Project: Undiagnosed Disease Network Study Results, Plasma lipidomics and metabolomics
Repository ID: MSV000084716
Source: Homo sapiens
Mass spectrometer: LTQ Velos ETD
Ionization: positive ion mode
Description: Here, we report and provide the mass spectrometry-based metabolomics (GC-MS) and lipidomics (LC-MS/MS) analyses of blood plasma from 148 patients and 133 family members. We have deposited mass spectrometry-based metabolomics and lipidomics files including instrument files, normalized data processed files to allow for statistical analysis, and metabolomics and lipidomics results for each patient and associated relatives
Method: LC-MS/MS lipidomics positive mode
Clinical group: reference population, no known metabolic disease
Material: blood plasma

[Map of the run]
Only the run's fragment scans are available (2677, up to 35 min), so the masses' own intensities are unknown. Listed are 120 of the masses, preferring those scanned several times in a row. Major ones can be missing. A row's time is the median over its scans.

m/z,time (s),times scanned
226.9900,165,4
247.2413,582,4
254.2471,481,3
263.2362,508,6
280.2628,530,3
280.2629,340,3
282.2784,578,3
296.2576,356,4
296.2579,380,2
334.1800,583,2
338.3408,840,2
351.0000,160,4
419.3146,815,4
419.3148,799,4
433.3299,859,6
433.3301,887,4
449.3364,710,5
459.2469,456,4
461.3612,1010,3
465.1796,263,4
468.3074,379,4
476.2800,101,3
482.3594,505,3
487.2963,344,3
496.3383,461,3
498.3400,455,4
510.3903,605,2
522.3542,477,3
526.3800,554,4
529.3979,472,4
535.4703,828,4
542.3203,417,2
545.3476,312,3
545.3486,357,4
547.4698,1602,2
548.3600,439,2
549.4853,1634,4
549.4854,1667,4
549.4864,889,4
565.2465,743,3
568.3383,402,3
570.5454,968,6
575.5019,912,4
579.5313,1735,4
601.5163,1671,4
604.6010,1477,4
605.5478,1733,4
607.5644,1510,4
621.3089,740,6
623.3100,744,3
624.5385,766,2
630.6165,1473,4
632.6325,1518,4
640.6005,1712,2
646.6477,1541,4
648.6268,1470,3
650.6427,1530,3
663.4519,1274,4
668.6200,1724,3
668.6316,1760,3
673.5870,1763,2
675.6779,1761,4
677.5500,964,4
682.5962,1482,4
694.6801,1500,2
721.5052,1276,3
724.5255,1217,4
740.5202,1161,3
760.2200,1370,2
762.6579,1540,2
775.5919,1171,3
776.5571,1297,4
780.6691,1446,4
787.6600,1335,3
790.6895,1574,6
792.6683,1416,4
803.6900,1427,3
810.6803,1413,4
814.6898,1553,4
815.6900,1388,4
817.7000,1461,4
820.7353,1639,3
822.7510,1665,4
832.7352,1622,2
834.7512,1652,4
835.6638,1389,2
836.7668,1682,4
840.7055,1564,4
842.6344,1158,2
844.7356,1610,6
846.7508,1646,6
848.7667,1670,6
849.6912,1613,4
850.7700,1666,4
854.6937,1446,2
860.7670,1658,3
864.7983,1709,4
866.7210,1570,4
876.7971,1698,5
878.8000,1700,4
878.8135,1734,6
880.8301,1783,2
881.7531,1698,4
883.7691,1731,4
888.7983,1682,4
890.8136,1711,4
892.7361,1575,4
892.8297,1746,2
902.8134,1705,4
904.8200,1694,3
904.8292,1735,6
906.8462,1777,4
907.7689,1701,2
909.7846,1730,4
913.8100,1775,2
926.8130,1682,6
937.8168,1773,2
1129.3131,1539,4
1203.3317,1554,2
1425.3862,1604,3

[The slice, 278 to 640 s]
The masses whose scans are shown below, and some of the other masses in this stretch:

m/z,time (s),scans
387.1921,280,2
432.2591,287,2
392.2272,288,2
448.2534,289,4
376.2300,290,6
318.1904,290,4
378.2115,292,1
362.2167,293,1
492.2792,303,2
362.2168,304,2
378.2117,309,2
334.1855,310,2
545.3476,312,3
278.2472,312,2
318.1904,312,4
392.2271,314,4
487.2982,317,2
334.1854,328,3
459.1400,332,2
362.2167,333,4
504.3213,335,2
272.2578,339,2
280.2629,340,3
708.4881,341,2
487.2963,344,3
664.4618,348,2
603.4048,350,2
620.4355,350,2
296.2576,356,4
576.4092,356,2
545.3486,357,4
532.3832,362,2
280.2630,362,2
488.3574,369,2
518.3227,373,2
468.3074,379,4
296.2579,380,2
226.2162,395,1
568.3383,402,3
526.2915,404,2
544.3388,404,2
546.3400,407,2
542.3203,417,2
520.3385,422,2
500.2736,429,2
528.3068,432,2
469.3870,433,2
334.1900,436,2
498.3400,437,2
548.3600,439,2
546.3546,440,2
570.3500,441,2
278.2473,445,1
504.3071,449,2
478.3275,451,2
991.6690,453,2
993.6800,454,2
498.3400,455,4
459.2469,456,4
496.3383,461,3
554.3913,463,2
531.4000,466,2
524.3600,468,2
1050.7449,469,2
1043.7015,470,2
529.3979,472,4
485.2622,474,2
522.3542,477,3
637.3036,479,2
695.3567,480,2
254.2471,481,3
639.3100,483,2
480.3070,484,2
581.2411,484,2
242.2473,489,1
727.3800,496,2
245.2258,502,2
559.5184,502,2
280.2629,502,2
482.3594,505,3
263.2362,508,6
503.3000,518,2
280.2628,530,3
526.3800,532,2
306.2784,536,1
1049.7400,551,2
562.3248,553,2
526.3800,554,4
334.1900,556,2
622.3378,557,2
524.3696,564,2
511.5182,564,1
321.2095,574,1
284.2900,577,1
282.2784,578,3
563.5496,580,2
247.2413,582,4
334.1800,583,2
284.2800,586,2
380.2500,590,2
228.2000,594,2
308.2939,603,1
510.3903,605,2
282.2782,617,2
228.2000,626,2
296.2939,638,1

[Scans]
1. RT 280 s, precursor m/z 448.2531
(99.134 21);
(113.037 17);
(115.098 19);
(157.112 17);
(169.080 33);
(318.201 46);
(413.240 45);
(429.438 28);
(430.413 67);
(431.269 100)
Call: Low-mass fragments fit 115.098 C4H11N4+. No confident formula. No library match.

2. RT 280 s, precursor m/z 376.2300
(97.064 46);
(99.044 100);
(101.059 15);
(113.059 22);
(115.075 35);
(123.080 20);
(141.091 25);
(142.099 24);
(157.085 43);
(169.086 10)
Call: Tentative composition C18H34NO7+. This scan alone may not settle the call. Estimated probability 0.66.
Fragment ions: 97.064 = C6H9O+; 99.044 = C5H7O2+; 101.059 = C5H9O2+; 113.059 = C6H9O2+; 115.075 = C6H11O2+; 123.080 = C8H11O+; 141.091 = C8H13O2+; 157.085 = C8H13O3+; 169.086 = C9H13O3+

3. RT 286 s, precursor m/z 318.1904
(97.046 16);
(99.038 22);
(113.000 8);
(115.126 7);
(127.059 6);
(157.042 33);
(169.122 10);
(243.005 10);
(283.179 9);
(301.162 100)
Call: Ion formula C15H28NO6+; adduct and structure open. This scan alone may not settle the call.

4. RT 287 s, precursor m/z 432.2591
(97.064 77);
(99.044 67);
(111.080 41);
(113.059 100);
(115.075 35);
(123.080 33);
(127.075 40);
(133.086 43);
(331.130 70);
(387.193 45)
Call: Tentative composition C22H34N5O4+. This scan alone may not settle the call. Estimated probability 0.75.
Fragment ions: 97.064 = C6H9O+; 99.044 = C5H7O2+; 111.080 = C7H11O+; 113.059 = C6H9O2+; 115.075 = C6H11O2+; 123.080 = C8H11O+; 127.075 = C7H11O2+

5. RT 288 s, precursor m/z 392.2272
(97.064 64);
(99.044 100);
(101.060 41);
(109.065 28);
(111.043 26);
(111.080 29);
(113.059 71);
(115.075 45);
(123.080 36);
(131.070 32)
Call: Tentative composition C18H34NO8+. Estimated probability 0.64.
Fragment ions: 97.064 = C6H9O+; 99.044 = C5H7O2+; 101.060 = C5H9O2+; 109.065 = C7H9O+; 111.043 = C6H7O2+; 111.080 = C7H11O+; 113.059 = C6H9O2+; 115.075 = C6H11O2+; 123.080 = C8H11O+; 131.070 = C6H11O3+

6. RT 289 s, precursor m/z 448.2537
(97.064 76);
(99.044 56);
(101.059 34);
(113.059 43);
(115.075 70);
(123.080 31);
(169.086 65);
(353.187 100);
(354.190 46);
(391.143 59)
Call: Low-mass fragments fit 115.075 C6H11O2+, 113.059 C6H9O2+, 101.059 C5H9O2+. No confident formula. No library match.

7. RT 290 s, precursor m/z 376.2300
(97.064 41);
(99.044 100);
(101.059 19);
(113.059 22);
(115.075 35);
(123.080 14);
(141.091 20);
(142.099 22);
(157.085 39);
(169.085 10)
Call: Tentative formulas, best first: C16H35NNaO7+ 0.68; C18H34NO7+ 0.31. The first would be C16H35NO7 as [M+Na]+. If C16H35NNaO7+: peaks explained: 169.085 C9H13O3+, 157.085 C8H13O3+, 141.091 C8H13O2+, 123.080 C8H11O+, 115.075 C6H11O2+, 113.059 C6H9O2+, 101.059 C5H9O2+, 99.044 C5H7O2+, 97.064 C6H9O+. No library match.

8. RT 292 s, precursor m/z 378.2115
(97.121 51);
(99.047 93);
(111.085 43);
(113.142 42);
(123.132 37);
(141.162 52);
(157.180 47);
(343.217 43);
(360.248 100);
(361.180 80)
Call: Tentative composition C17H32NO8+. This scan alone may not settle the call. Some main peaks are unassigned, so the spectrum may be mixed.

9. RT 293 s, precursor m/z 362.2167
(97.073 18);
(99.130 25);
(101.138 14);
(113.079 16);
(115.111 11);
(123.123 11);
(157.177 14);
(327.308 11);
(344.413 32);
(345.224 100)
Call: Tentative composition C17H32NO7+. This scan alone may not settle the call. Some main peaks are unassigned, so the spectrum may be mixed.

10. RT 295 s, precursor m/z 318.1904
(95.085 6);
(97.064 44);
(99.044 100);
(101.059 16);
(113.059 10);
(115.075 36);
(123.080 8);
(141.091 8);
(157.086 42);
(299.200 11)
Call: C15H28NO6+; most likely C15H24O6 as [M+NH4]+. No structure assigned. Estimated probability 0.87.
Structure candidates for C15H24O6 [M+NH4]+, most likely first: 11% CC=COC1C(C2COC(C)(C)O2)OC2OC(C)(C)OC21; 89% none of these
Fragment ions: 95.085 = C7H11+; 97.064 = C6H9O+; 99.044 = C5H7O2+; 101.059 = C5H9O2+; 113.059 = C6H9O2+; 115.075 = C6H11O2+; 123.080 = C8H11O+; 141.091 = C8H13O2+; 157.086 = C8H13O3+

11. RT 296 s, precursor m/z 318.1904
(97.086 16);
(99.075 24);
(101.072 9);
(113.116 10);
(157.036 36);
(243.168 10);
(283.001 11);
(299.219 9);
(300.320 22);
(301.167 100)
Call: Tentative composition C15H28NO6+. This scan alone may not settle the call.

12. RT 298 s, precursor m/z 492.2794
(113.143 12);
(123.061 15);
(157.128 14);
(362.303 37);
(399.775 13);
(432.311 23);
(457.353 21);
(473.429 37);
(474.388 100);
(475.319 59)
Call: Tentative composition C23H42NO10+. This scan alone may not settle the call. Some main peaks are unassigned, so the spectrum may be mixed.

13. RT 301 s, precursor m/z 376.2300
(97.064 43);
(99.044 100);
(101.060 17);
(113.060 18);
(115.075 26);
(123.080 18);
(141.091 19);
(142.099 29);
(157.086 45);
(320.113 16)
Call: C18H34NO7+; most likely C18H30O7 as [M+NH4]+. No structure assigned. Estimated probability 0.78.
Fragment ions: 97.064 = C6H9O+; 99.044 = C5H7O2+; 101.060 = C5H9O2+; 113.060 = C6H9O2+; 115.075 = C6H11O2+; 123.080 = C8H11O+; 141.091 = C8H13O2+; 157.086 = C8H13O3+

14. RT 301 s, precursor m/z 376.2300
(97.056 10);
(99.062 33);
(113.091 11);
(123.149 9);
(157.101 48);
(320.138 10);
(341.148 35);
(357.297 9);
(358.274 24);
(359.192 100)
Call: Tentative composition C18H34NO7+. This scan alone may not settle the call.

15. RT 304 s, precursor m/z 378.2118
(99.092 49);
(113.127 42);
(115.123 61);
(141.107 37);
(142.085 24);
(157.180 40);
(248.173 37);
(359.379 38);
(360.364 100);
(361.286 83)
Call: Tentative composition C17H32NO8+. This scan alone may not settle the call. Some main peaks are unassigned, so the spectrum may be mixed.

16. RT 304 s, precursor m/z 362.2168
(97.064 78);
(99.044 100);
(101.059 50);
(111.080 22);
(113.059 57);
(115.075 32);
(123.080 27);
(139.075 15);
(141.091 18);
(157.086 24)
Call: C17H32NO7+; most likely C17H28O7 as [M+NH4]+. No structure assigned. Estimated probability 0.79.
Fragment ions: 97.064 = C6H9O+; 99.044 = C5H7O2+; 101.059 = C5H9O2+; 111.080 = C7H11O+; 113.059 = C6H9O2+; 115.075 = C6H11O2+; 123.080 = C8H11O+; 139.075 = C8H11O2+; 141.091 = C8H13O2+; 157.086 = C8H13O3+

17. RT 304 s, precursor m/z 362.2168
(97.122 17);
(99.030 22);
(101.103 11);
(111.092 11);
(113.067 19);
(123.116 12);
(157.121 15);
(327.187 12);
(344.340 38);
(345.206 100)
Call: Ion formula C17H32NO7+; adduct and structure open. This scan alone may not settle the call. Some main peaks are unassigned, so the spectrum may be mixed.

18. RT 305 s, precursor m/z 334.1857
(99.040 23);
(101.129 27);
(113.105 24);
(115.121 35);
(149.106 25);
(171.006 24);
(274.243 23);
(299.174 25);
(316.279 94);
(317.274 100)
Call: Tentative composition C15H28NO7+. This scan alone may not settle the call. Some main peaks are unassigned, so the spectrum may be mixed.

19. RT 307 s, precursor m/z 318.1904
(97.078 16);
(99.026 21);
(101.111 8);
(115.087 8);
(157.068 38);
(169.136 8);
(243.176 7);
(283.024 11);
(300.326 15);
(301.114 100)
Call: Ion formula C15H28NO6+; adduct and structure open. This scan alone may not settle the call. Some main peaks are unassigned, so the spectrum may be mixed.

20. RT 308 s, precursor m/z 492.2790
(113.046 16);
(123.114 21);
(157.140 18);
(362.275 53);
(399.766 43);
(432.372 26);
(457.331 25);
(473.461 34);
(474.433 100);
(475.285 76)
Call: Ion formula C23H42NO10+; adduct and structure open. This scan alone may not settle the call. Some main peaks are unassigned, so the spectrum may be mixed.

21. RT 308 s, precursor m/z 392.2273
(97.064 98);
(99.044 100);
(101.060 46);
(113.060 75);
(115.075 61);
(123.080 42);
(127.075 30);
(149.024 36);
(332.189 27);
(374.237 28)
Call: Tentative composition C18H34NO8+. Estimated probability 0.64.
Fragment ions: 97.064 = C6H9O+; 99.044 = C5H7O2+; 101.060 = C5H9O2+; 113.060 = C6H9O2+; 115.075 = C6H11O2+; 123.080 = C8H11O+; 127.075 = C7H11O2+; 149.024 = C8H5O3+

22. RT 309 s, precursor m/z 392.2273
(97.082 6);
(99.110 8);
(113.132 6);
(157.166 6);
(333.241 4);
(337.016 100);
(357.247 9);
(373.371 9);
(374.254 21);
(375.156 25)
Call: Tentative composition C18H34NO8+. This scan alone may not settle the call. Some main peaks are unassigned, so the spectrum may be mixed.

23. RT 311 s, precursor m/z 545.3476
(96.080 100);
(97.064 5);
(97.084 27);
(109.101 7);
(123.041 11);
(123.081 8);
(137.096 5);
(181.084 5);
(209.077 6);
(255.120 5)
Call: Low-mass fragments fit 123.081 C8H11O+, 109.101 C8H13+, 96.080 C6H10N+. No confident formula. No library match.

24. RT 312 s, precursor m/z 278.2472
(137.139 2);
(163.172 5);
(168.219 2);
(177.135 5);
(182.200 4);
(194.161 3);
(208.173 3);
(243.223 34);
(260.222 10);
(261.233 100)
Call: Ion formula C18H32NO+; adduct and structure open. This scan alone may not settle the call. Some main peaks are unassigned, so the spectrum may be mixed.

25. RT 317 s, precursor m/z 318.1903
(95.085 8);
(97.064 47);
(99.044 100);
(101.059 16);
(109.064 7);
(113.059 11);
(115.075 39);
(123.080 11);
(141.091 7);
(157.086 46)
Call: C15H28NO6+; most likely C15H24O6 as [M+NH4]+. No structure assigned. Estimated probability 0.87.
Structure candidates for C15H24O6 [M+NH4]+, most likely first: 11% CC=COC1C(C2COC(C)(C)O2)OC2OC(C)(C)OC21; 89% none of these
Fragment ions: 95.085 = C7H11+; 97.064 = C6H9O+; 99.044 = C5H7O2+; 101.059 = C5H9O2+; 109.064 = C7H9O+; 113.059 = C6H9O2+; 115.075 = C6H11O2+; 123.080 = C8H11O+; 141.091 = C8H13O2+; 157.086 = C8H13O3+

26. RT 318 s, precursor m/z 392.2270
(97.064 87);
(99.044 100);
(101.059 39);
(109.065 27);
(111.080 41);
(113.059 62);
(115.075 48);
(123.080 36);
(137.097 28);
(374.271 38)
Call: Tentative composition C18H34NO8+. Estimated probability 0.64.
Fragment ions: 97.064 = C6H9O+; 99.044 = C5H7O2+; 101.059 = C5H9O2+; 109.065 = C7H9O+; 111.080 = C7H11O+; 113.059 = C6H9O2+; 115.075 = C6H11O2+; 123.080 = C8H11O+; 137.097 = C9H13O+

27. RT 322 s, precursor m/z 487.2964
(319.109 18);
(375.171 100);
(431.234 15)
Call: Tentatively CC(C)(C)c1cc2c(c(C(C)(C)C)c1)OP(=O)(O)Oc1c(cc(C(C)(C)C)cc1C(C)(C)C)C2 (C29H43O4P, [M+H]+). Estimated probability 0.54.
Structure candidates for C29H43O4P [M+H]+, most likely first: 54% CC(C)(C)c1cc2c(c(C(C)(C)C)c1)OP(=O)(O)Oc1c(cc(C(C)(C)C)cc1C(C)(C)C)C2; 4% CC(C)(C)c1ccc2c(C(C)(C)C)c1Cc1c(C(C)(C)C)ccc(c1C(C)(C)C)OP(=O)(O)O2; 4% COP1(=O)Oc2c(cc(C(C)(C)C)cc2C(C)(C)C)-c2cc(C(C)(C)C)cc(C(C)(C)C)c2O1; 4% CC(C)(C)c1cc2c(c(C(C)(C)C)c1)Cc1c(cc(C(C)(C)C)cc1C(C)(C)C)OP(=O)(O)O2; 34% none of these
Fragment ions: 319.109 = C17H20O4P+; 375.171 = C21H28O4P+; 431.234 = C25H36O4P+

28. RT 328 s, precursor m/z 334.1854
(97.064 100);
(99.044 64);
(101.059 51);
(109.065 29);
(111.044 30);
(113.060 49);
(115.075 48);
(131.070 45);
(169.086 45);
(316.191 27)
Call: C15H28NO7+; most likely C15H24O7 as [M+NH4]+. No structure assigned. This scan alone may not settle the call. Estimated probability 0.75.
Fragment ions: 97.064 = C6H9O+; 99.044 = C5H7O2+; 101.059 = C5H9O2+; 109.065 = C7H9O+; 111.044 = C6H7O2+; 113.060 = C6H9O2+; 115.075 = C6H11O2+; 131.070 = C6H11O3+; 169.086 = C9H13O3+

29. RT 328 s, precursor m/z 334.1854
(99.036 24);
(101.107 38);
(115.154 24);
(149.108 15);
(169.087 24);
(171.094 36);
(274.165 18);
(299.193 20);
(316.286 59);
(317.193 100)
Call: Tentative composition C15H28NO7+. This scan alone may not settle the call. Some main peaks are unassigned, so the spectrum may be mixed.

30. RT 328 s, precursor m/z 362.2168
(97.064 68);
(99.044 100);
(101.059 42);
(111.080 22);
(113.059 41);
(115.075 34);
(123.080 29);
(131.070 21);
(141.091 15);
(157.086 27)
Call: C17H32NO7+; most likely C17H28O7 as [M+NH4]+. No structure assigned. Estimated probability 0.78.
Fragment ions: 97.064 = C6H9O+; 99.044 = C5H7O2+; 101.059 = C5H9O2+; 111.080 = C7H11O+; 113.059 = C6H9O2+; 115.075 = C6H11O2+; 123.080 = C8H11O+; 131.070 = C6H11O3+; 141.091 = C8H13O2+; 157.086 = C8H13O3+

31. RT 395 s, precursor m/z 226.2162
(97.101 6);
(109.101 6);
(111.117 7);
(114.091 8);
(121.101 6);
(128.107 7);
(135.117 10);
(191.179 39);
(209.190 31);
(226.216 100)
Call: Ion formula C14H28NO+; adduct and structure open. Estimated probability 0.92.
Fragment ions: 97.101 = C7H13+; 109.101 = C8H13+; 111.117 = C8H15+; 114.091 = C6H12NO+; 121.101 = C9H13+; 128.107 = C7H14NO+; 191.179 = C14H23+; 209.190 = C14H25O+; 226.216 = precursor

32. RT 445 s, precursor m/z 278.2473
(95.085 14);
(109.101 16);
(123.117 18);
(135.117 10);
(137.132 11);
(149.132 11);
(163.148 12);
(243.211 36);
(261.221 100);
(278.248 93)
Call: Ion formula C18H32NO+; adduct and structure open. Estimated probability 0.98.
Fragment ions: 95.085 = C7H11+; 109.101 = C8H13+; 123.117 = C9H15+; 135.117 = C10H15+; 137.132 = C10H17+; 149.132 = C11H17+; 163.148 = C12H19+; 243.211 = C18H27+; 261.221 = C18H29O+; 278.248 = precursor

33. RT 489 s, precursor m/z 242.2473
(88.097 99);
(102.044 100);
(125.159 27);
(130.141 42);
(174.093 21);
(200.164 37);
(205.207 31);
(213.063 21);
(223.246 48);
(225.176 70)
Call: No confident formula. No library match.

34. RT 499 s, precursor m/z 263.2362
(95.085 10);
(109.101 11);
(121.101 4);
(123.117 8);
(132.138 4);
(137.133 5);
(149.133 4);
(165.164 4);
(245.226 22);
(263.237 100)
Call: Ion formula C18H31O+; adduct and structure open. Estimated probability 1.00. Likely class: Fatty Acyls.
Fragment ions: 95.085 = C7H11+; 109.101 = C8H13+; 121.101 = C9H13+; 123.117 = C9H15+; 137.133 = C10H17+; 149.133 = C11H17+; 165.164 = C12H21+; 245.226 = C18H29+; 263.237 = precursor

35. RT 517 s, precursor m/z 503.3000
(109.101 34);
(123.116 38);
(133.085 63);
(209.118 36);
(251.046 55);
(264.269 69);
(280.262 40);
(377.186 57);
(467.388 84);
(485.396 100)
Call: Low-mass fragments fit 133.085 C6H13O3+, 123.116 C9H15+, 109.101 C8H13+. Commonly read as 133.085 (polyethylene glycol unit), though other structures fit. No confident formula. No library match.

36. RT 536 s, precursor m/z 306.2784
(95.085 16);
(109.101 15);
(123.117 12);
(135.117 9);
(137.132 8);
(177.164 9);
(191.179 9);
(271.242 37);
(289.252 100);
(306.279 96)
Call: Ion formula C20H36NO+; adduct and structure open. Estimated probability 1.00.
Fragment ions: 95.085 = C7H11+; 109.101 = C8H13+; 123.117 = C9H15+; 135.117 = C10H15+; 137.132 = C10H17+; 177.164 = C13H21+; 191.179 = C14H23+; 271.242 = C20H31+; 289.252 = C20H33O+; 306.279 = precursor

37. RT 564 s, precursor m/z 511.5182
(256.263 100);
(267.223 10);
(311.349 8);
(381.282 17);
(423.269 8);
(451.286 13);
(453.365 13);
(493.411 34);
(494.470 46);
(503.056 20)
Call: Tentative composition C32H67N2O2+. Some main peaks are unassigned, so the spectrum may be mixed.

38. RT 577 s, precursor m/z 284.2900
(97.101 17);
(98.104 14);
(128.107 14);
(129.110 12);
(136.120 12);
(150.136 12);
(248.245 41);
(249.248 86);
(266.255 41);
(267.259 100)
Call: No confident formula. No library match.

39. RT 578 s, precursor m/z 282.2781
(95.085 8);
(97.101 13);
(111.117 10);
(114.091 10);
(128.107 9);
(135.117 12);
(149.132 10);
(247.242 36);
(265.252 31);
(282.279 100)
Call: Ion formula C18H36NO+; adduct and structure open. Estimated probability 1.00. Likely class: Fatty Acyls.
Fragment ions: 95.085 = C7H11+; 97.101 = C7H13+; 111.117 = C8H15+; 114.091 = C6H12NO+; 128.107 = C7H14NO+; 135.117 = C10H15+; 149.132 = C11H17+; 247.242 = C18H31+; 265.252 = C18H33O+; 282.279 = precursor

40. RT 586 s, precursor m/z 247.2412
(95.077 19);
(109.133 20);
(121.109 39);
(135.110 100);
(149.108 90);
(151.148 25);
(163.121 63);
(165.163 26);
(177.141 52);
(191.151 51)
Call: Ion formula C18H31+; adduct and structure open. This scan alone may not settle the call. Some main peaks are unassigned, so the spectrum may be mixed.

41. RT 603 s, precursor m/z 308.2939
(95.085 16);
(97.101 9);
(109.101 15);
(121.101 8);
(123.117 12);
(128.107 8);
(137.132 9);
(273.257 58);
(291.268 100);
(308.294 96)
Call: Ion formula C20H38NO+; adduct and structure open. Estimated probability 0.99.
Fragment ions: 95.085 = C7H11+; 97.101 = C7H13+; 109.101 = C8H13+; 121.101 = C9H13+; 123.117 = C9H15+; 128.107 = C7H14NO+; 137.132 = C10H17+; 273.257 = C20H33+; 291.268 = C20H35O+; 308.294 = precursor

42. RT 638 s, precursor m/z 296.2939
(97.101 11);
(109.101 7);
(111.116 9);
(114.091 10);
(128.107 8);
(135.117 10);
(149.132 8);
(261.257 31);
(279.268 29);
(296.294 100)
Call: Ion formula C19H38NO+; adduct and structure open. Estimated probability 1.00.
Fragment ions: 97.101 = C7H13+; 109.101 = C8H13+; 111.116 = C8H15+; 114.091 = C6H12NO+; 128.107 = C7H14NO+; 135.117 = C10H15+; 149.132 = C11H17+; 261.257 = C19H33+; 279.268 = C19H35O+; 296.294 = precursor

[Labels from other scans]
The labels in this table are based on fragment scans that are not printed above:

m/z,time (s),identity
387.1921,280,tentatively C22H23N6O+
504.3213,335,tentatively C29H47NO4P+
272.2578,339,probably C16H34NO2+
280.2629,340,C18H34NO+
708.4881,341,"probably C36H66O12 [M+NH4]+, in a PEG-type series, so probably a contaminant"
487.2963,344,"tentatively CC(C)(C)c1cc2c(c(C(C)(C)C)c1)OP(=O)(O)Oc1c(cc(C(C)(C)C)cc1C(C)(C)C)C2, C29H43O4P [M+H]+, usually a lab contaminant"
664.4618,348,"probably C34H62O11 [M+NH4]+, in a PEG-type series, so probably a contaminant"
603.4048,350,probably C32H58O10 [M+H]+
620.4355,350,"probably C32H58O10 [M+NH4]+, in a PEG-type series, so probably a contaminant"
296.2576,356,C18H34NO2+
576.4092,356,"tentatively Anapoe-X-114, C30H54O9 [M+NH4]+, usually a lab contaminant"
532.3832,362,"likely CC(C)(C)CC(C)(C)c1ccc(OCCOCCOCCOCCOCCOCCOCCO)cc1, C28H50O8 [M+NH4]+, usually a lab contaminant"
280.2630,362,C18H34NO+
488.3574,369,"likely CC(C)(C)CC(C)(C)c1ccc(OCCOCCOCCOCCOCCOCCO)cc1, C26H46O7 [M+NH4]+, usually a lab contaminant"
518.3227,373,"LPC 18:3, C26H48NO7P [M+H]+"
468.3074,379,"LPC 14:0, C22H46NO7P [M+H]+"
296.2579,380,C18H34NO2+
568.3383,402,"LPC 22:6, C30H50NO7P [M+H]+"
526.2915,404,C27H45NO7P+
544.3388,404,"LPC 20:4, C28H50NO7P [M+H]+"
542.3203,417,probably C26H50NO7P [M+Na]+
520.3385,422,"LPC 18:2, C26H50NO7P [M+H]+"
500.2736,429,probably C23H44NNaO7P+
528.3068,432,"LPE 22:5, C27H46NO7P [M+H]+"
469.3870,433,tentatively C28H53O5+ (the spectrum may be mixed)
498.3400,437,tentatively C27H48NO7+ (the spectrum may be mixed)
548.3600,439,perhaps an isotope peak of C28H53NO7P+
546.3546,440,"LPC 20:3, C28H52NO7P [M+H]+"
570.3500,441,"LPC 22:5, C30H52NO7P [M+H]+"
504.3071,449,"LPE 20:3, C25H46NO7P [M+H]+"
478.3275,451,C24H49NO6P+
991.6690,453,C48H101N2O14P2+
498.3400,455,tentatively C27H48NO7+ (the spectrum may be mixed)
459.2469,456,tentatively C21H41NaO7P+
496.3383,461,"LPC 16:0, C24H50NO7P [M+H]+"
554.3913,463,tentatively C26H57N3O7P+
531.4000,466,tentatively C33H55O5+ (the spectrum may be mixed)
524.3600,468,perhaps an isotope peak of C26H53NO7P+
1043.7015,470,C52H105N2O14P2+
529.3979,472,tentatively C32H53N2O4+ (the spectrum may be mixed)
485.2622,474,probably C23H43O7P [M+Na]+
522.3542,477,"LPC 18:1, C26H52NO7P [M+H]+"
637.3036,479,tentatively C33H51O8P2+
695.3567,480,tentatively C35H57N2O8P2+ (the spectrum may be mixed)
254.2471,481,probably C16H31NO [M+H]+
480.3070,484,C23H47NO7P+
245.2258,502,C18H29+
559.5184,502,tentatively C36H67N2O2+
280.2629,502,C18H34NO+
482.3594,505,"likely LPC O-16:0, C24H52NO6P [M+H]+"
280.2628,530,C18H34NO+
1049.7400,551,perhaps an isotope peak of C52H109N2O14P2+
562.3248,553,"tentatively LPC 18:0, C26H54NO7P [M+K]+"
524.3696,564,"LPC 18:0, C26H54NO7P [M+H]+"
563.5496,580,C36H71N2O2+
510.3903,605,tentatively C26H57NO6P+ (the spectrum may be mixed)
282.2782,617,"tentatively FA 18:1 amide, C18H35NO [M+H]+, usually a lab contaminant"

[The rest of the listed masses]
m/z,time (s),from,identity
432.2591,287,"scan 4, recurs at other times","tentatively C22H34N5O4+ (perhaps background, or a peak's tail)"
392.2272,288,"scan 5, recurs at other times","tentatively C18H34NO8+ (perhaps background, or a peak's tail)"
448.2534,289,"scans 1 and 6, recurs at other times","unknown (perhaps background, or a peak's tail)"
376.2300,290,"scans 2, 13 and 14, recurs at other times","probably C18H30O7 [M+NH4]+ (perhaps background, or a peak's tail)"
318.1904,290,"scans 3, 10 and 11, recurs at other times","probably C15H24O6 [M+NH4]+ (perhaps background, or a peak's tail)"
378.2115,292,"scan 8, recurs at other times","tentatively C17H32NO8+ (the spectrum may be mixed) (perhaps background, or a peak's tail)"
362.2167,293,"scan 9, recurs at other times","tentatively C17H32NO7+ (the spectrum may be mixed) (perhaps background, or a peak's tail)"
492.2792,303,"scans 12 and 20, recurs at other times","tentatively C23H42NO10+ (the spectrum may be mixed) (perhaps background, or a peak's tail)"
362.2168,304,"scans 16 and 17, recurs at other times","probably C17H28O7 [M+NH4]+ (perhaps background, or a peak's tail)"
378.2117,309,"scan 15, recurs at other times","tentatively C17H32NO8+ (the spectrum may be mixed) (perhaps background, or a peak's tail)"
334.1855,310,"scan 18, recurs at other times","tentatively C15H28NO7+ (the spectrum may be mixed) (perhaps background, or a peak's tail)"
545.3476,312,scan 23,unknown
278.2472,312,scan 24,probably C18H32NO+ (the spectrum may be mixed)
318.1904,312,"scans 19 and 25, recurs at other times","probably C15H24O6 [M+NH4]+ (perhaps background, or a peak's tail)"
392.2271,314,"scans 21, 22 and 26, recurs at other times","tentatively C18H34NO8+ (perhaps background, or a peak's tail)"
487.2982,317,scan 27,"tentatively CC(C)(C)c1cc2c(c(C(C)(C)C)c1)OP(=O)(O)Oc1c(cc(C(C)(C)C)cc1C(C)(C)C)C2, C29H43O4P [M+H]+, usually a lab contaminant"
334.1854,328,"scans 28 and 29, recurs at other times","probably C15H24O7 [M+NH4]+ (perhaps background, or a peak's tail)"
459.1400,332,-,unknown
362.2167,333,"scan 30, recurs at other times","probably C17H28O7 [M+NH4]+ (perhaps background, or a peak's tail)"
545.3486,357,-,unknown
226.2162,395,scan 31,C14H28NO+
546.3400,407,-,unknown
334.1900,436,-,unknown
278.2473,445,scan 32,C18H32NO+
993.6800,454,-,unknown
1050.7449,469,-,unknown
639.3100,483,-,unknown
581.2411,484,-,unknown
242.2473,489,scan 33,unknown
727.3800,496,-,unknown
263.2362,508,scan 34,C18H31O+
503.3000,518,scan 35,unknown
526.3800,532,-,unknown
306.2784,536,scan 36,C20H36NO+
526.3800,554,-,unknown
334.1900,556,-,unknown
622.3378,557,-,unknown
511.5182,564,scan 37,tentatively C32H67N2O2+ (the spectrum may be mixed)
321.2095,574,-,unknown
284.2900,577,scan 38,unknown
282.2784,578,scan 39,C18H36NO+
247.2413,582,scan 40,probably C18H31+ (the spectrum may be mixed)
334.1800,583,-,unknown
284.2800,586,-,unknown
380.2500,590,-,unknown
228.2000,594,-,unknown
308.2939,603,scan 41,C20H38NO+
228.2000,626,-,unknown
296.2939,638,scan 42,C19H38NO+